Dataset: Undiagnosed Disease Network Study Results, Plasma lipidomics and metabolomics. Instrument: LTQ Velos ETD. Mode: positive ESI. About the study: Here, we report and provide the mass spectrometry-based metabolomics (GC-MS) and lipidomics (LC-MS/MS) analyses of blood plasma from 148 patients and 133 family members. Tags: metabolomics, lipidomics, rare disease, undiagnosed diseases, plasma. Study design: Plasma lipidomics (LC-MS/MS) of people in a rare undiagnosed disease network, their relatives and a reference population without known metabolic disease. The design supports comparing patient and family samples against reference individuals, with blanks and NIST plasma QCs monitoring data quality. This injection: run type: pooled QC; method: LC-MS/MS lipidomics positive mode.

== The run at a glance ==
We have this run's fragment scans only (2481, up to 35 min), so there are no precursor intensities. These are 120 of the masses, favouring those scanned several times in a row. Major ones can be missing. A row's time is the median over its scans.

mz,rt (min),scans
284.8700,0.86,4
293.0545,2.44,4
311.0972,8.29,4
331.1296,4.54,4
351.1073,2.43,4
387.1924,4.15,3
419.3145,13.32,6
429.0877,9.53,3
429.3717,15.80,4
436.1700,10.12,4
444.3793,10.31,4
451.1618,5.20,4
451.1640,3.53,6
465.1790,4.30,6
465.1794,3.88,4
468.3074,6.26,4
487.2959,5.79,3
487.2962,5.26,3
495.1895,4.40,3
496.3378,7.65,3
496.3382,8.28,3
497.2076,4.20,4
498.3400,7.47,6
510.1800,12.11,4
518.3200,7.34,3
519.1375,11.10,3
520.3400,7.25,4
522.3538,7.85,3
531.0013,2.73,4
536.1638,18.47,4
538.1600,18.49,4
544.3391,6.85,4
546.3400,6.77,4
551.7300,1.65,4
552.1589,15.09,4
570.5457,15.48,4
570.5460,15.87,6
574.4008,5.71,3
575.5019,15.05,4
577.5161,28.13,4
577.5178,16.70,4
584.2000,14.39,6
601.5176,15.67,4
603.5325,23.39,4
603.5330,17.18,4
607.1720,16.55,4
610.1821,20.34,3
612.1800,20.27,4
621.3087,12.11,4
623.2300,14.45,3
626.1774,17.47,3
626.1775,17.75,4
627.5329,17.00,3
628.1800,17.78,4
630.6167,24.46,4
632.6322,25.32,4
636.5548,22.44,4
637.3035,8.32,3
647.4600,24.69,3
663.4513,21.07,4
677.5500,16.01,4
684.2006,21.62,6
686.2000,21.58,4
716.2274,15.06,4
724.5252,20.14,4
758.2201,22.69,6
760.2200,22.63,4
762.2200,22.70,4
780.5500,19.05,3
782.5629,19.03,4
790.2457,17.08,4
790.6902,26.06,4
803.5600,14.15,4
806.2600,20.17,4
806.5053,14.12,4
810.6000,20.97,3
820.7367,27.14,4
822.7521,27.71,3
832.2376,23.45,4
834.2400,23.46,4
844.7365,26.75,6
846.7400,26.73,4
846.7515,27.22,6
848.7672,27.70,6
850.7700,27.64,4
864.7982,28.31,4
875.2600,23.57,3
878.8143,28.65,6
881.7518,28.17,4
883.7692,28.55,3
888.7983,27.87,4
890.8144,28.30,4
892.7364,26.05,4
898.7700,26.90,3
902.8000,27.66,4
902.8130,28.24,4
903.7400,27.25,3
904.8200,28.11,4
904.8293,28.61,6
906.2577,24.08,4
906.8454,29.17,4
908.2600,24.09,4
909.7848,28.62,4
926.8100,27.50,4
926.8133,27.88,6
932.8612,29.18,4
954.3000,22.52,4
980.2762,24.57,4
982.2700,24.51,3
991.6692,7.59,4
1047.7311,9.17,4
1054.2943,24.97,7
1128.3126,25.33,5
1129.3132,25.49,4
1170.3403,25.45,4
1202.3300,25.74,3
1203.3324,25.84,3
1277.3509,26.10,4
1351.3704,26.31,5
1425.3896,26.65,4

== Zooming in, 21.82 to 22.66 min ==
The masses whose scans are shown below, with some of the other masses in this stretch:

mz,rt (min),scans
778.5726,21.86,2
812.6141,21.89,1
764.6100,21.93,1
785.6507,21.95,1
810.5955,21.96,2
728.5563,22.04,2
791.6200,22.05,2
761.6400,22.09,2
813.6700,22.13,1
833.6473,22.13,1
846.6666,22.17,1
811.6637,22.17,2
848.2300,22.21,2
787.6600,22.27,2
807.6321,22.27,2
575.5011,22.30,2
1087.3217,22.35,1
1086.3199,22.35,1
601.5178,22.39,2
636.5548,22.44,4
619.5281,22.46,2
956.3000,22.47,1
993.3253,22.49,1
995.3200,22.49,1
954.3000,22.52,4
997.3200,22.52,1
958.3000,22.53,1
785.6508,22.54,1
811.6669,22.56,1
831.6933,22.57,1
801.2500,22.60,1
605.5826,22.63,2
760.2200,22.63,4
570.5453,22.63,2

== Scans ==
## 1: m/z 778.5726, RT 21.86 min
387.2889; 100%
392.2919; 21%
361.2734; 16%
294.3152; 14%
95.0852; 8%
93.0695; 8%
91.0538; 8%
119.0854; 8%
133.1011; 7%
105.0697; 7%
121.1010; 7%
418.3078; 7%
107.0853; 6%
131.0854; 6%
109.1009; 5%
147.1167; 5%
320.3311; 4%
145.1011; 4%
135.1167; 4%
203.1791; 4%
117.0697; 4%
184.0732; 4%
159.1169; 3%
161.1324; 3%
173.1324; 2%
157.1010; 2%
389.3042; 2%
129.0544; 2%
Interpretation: Ion formula C45H81NO7P+; adduct and structure open. Likely class: Glycerophospholipids.
Peak assignments:
- 418.3078 C22H45NO4P+
- 392.2919 C20H43NO4P+
- 387.2889 C25H39O3+
- 361.2734 C23H37O3+
- 320.3311 C22H42N+
- 294.3152 C20H40N+
- 147.1167 C11H15+
- 145.1011 C11H13+
- 135.1167 C10H15+
- 133.1011 C10H13+
- 131.0854 C10H11+
- 121.1010 C9H13+
- 119.0854 C9H11+
- 109.1009 C8H13+
- 107.0853 C8H11+
- 105.0697 C8H9+
- 95.0852 C7H11+
- 93.0695 C7H9+
- 91.0538 C7H7+

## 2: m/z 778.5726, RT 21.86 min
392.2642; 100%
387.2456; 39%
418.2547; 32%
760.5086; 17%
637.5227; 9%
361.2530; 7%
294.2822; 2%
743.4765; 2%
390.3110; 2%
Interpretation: Ion formula C45H81NO7P+; adduct and structure open. This scan alone may not settle the call.

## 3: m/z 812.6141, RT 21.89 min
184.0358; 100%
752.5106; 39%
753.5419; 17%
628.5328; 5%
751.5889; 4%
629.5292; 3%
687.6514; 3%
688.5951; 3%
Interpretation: Ion C46H87NO8P+, likely [M+H]+ of C46H86NO8P; structure open. Likely class: Glycerophospholipids. This scan alone may not settle the call.
Peak assignments:
- 753.5419 C43H78O8P+ (loss of C3H9N)
- 184.0358 C4H11NO5P+

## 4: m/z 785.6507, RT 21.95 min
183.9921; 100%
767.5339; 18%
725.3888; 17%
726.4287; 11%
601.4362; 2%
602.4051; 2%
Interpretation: Likely the lipid SM 40:2;O2 (C45H89N2O6P, [M+H]+). This scan alone may not settle the call.
Peak assignments:
- 183.9921 C7H5O4P+•

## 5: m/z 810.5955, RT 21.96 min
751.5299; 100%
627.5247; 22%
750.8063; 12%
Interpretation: Tentative composition C44H86NNaO8P+.

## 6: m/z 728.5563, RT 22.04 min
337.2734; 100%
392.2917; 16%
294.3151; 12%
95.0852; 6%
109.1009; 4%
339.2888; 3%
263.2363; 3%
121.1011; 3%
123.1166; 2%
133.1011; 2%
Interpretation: Ion formula C41H79NO7P+; adduct and structure open. Likely class: Glycerophospholipids.
Peak assignments:
- 392.2917 C20H43NO4P+
- 337.2734 C21H37O3+
- 294.3151 C20H40N+
- 95.0852 C7H11+

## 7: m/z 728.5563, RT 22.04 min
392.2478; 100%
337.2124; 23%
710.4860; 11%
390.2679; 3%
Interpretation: Ion formula C41H79NO7P+; adduct and structure open. Likely class: Glycerophospholipids. This scan alone may not settle the call.
Peak assignments:
- 337.2124 C16H34O5P+

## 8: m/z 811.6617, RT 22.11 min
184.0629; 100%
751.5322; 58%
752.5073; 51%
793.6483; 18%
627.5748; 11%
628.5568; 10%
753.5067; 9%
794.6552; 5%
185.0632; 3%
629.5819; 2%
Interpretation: Tentative composition C45H93N2NaO6P+. This scan alone may not settle the call.

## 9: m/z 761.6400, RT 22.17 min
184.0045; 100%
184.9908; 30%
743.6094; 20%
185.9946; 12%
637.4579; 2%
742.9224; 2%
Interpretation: Tentative composition C43H88N2O6P+. The selected precursor is its M+2 isotope peak.

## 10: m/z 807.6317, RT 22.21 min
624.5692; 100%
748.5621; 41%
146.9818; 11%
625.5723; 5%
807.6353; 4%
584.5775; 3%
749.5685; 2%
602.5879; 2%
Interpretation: A weak lead: SM 40:2;O2, C45H89N2O6P, [M+Na]+.
Peak assignments:
- 807.6353 precursor
- 748.5621 C42H80NNaO6P+ (loss of C3H9N)
- 146.9818 C2H5NaO4P+

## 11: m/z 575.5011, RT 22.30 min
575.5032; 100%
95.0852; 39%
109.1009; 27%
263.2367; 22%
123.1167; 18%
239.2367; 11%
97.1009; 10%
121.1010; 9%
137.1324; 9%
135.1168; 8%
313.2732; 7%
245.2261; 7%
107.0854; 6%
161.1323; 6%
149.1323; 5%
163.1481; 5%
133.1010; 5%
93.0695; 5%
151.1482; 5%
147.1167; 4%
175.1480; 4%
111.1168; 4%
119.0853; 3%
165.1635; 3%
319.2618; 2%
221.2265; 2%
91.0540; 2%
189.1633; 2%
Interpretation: Ion formula C37H67O4+; adduct and structure open. Likely class: Glycerolipids.
Peak assignments:
- 575.5032 precursor
- 319.2618 C21H35O2+
- 313.2732 C19H37O3+
- 263.2367 C18H31O+
- 245.2261 C18H29+
- 239.2367 C16H31O+
- 221.2265 C16H29+
- 189.1633 C14H21+
- 175.1480 C13H19+
- 165.1635 C12H21+
- 163.1481 C12H19+
- 161.1323 C12H17+
- 151.1482 C11H19+
- 149.1323 C11H17+
- 147.1167 C11H15+
- 137.1324 C10H17+
- 135.1168 C10H15+
- 133.1010 C10H13+
- 123.1167 C9H15+
- 121.1010 C9H13+
- 119.0853 C9H11+
- 111.1168 C8H15+
- 109.1009 C8H13+
- 107.0854 C8H11+
- 97.1009 C7H13+
- 95.0852 C7H11+
- 93.0695 C7H9+
- 91.0540 C7H7+

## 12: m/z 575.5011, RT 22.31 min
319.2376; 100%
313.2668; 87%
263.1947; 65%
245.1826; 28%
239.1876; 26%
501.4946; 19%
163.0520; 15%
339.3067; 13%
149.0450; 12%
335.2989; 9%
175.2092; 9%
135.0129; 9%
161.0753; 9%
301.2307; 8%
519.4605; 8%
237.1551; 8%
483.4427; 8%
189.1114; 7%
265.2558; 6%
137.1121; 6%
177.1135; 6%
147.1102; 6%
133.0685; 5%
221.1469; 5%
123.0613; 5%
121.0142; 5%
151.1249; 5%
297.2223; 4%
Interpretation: Tentative composition C37H67O4+. This scan alone may not settle the call. Much of the strong signal is not assigned to this ion.

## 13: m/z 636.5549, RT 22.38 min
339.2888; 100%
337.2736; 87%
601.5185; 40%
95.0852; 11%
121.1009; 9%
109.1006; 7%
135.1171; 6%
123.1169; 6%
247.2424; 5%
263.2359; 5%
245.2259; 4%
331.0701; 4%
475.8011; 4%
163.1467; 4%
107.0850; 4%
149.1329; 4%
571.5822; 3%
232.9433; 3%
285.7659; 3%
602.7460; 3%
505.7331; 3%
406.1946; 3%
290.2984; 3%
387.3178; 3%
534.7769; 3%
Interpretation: diacylglycerol; DG 18:1_18:2; C39H70O5; [M+NH4]+.
Peak assignments:
- 601.5185 C39H69O4+ (loss of H2O + NH3)
- 339.2888 C21H39O3+
- 337.2736 C21H37O3+
- 263.2359 C18H31O+
- 247.2424 C18H31+
- 245.2259 C18H29+
- 135.1171 C10H15+
- 123.1169 C9H15+
- 121.1009 C9H13+
- 109.1006 C8H13+
- 95.0852 C7H11+

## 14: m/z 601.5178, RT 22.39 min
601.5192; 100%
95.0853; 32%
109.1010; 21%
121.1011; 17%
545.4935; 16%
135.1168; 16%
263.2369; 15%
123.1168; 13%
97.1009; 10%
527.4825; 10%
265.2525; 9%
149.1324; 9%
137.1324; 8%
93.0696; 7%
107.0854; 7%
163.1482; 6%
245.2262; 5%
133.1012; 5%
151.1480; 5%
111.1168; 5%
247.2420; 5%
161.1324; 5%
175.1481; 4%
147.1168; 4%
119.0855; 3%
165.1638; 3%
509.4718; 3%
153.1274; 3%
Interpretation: Comes out with scan 13, and together they fit one molecule, C39H70O5, as [M+NH4]+ there and [M+H-H2O]+ here. The ion is then C39H69O4+.
Peak assignments:
- 601.5192 precursor
- 545.4935 C36H65O3+ (loss of C3H4O)
- 527.4825 C36H63O2+ (loss of C3H6O2)
- 509.4718 C36H61O+ (loss of C3H8O3)
- 265.2525 C18H33O+
- 263.2369 C18H31O+
- 247.2420 C18H31+
- 245.2262 C18H29+
- 175.1481 C13H19+
- 165.1638 C12H21+
- 163.1482 C12H19+
- 161.1324 C12H17+
- 153.1274 C10H17O+
- 151.1480 C11H19+
- 149.1324 C11H17+
- 147.1168 C11H15+
- 137.1324 C10H17+
- 135.1168 C10H15+
- 133.1012 C10H13+
- 123.1168 C9H15+
- 121.1011 C9H13+
- 119.0855 C9H11+
- 111.1168 C8H15+
- 109.1010 C8H13+
- 107.0854 C8H11+
- 97.1009 C7H13+
- 95.0853 C7H11+
- 93.0696 C7H9+

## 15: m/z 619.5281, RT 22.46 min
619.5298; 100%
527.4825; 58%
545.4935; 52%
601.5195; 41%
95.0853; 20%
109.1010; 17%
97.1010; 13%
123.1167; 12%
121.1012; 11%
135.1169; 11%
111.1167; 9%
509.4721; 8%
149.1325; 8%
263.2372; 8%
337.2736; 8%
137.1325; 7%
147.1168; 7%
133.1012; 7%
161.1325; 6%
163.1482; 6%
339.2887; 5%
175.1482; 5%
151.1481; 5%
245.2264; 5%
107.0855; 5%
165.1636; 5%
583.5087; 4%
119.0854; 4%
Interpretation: Appears at about the same time as scan 13, and together they fit one molecule, C39H70O5, as [M+NH4]+ there and [M+H]+ here. So this ion is probably C39H71O5+.
Peak assignments:
- 619.5298 precursor
- 601.5195 C39H69O4+ (loss of H2O)
- 583.5087 C39H67O3+ (loss of 2 H2O)
- 545.4935 C36H65O3+ (loss of C3H6O2)
- 527.4825 C36H63O2+ (loss of C3H8O3)
- 509.4721 C36H61O+
- 339.2887 C21H39O3+
- 337.2736 C21H37O3+
- 263.2372 C18H31O+
- 245.2264 C18H29+
- 175.1482 C13H19+
- 165.1636 C12H21+
- 163.1482 C12H19+
- 161.1325 C12H17+
- 151.1481 C11H19+
- 149.1325 C11H17+
- 147.1168 C11H15+
- 137.1325 C10H17+
- 135.1169 C10H15+
- 133.1012 C10H13+
- 123.1167 C9H15+
- 121.1012 C9H13+
- 119.0854 C9H11+
- 111.1167 C8H15+
- 109.1010 C8H13+
- 107.0855 C8H11+
- 97.1010 C7H13+
- 95.0853 C7H11+

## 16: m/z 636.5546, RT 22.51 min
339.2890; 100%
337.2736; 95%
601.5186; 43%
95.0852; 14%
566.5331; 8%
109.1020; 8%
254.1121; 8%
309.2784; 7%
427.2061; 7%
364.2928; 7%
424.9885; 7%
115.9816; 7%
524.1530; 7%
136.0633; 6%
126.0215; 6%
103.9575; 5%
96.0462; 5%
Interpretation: [M+NH4]+ of DG 18:1_18:2, C39H70O5 (rule-based lipid annotation).
Peak assignments:
- 601.5186 C39H69O4+ (loss of H2O + NH3)
- 339.2890 C21H39O3+
- 337.2736 C21H37O3+
- 309.2784 C20H37O2+
- 109.1020 C8H13+
- 95.0852 C7H11+

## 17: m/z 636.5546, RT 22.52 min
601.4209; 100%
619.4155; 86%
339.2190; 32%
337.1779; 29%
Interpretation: Ion formula C39H74NO5+; adduct and structure open. This scan alone may not settle the call. Much of the strong signal is not assigned to this ion.

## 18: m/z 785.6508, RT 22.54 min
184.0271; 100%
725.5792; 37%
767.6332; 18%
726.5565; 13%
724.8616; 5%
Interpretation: Tentative composition C45H90N2O6P+. This scan alone may not settle the call.

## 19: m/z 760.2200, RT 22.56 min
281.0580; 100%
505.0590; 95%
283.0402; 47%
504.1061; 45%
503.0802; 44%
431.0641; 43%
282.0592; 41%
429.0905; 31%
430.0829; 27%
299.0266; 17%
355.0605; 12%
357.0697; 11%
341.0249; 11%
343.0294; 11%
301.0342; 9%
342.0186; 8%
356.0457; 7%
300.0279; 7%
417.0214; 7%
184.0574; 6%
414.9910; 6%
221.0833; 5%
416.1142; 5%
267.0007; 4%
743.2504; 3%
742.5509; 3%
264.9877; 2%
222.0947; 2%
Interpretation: Likely siloxane background ion. This scan alone may not settle the call.

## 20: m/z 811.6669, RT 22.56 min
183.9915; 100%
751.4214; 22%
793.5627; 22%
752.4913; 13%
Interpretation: A weak lead: SM 42:3;O2, C47H91N2O6P, [M+H]+. This scan alone may not settle the call.
Peak assignments:
- 183.9915 C7H5O4P+•

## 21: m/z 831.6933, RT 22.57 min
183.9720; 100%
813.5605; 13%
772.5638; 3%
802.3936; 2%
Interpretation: Tentative composition C47H96N2O7P+. This scan alone may not settle the call. Much of the strong signal is not assigned to this ion.

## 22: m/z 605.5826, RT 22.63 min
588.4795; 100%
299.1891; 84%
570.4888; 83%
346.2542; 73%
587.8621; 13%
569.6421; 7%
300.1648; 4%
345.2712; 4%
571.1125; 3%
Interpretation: Likely inorganic or metal-containing ion. This scan alone may not settle the call.

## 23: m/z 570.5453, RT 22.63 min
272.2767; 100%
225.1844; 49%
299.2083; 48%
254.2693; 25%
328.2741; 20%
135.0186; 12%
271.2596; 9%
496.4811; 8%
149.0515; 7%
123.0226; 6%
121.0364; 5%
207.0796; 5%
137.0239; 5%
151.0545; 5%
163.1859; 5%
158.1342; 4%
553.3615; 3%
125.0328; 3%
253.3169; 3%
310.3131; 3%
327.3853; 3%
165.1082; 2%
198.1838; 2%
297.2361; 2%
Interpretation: Tentative composition C35H72NO4+. This scan alone may not settle the call.

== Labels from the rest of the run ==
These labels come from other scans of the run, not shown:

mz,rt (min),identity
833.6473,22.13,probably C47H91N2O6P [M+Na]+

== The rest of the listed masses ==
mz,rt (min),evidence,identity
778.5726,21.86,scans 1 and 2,C45H81NO7P+
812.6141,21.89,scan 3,probably C46H86NO8P [M+H]+
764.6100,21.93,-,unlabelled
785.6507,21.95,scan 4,"likely SM 40:2;O2, C45H89N2O6P [M+H]+"
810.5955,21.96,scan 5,tentatively C44H86NNaO8P+
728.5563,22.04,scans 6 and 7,C41H79NO7P+
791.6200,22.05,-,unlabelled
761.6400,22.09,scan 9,perhaps an isotope peak of C43H88N2O6P+
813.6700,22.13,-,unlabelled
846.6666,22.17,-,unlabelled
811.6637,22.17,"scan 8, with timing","tentatively C45H93N2NaO6P+, though it may just be [M+H]+ of the molecule that gives 833.6473 (C47H91N2O6P)"
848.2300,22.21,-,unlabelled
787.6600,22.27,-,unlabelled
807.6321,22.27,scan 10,"tentatively SM 40:2;O2, C45H89N2O6P [M+Na]+"
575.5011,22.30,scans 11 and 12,C37H67O4+
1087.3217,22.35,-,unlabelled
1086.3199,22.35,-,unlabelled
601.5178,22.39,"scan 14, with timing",probably [M+H-H2O]+ of the molecule that gives 636.5548 (DG 18:1_18:2)
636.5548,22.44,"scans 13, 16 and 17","DG 18:1_18:2, C39H70O5 [M+NH4]+"
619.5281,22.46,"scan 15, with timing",probably [M+H]+ of the molecule that gives 636.5548 (DG 18:1_18:2)
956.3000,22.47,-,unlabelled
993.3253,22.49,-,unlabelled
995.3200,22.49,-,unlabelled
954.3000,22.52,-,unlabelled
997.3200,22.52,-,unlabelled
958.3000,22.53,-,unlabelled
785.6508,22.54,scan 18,tentatively C45H90N2O6P+
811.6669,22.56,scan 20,"tentatively SM 42:3;O2, C47H91N2O6P [M+H]+"
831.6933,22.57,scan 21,tentatively C47H96N2O7P+ (the spectrum may be mixed)
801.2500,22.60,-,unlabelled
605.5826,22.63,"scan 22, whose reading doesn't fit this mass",unlabelled
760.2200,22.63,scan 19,probably a siloxane background ion
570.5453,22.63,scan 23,tentatively C35H72NO4+

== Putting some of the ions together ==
- At 22.44 min, 3 masses probably come from one molecule, DG 18:1_18:2 (C39H70O5): 636.5548 [M+NH4]+, 619.5281 [M+H]+ and 601.5178 [M+H-H2O]+.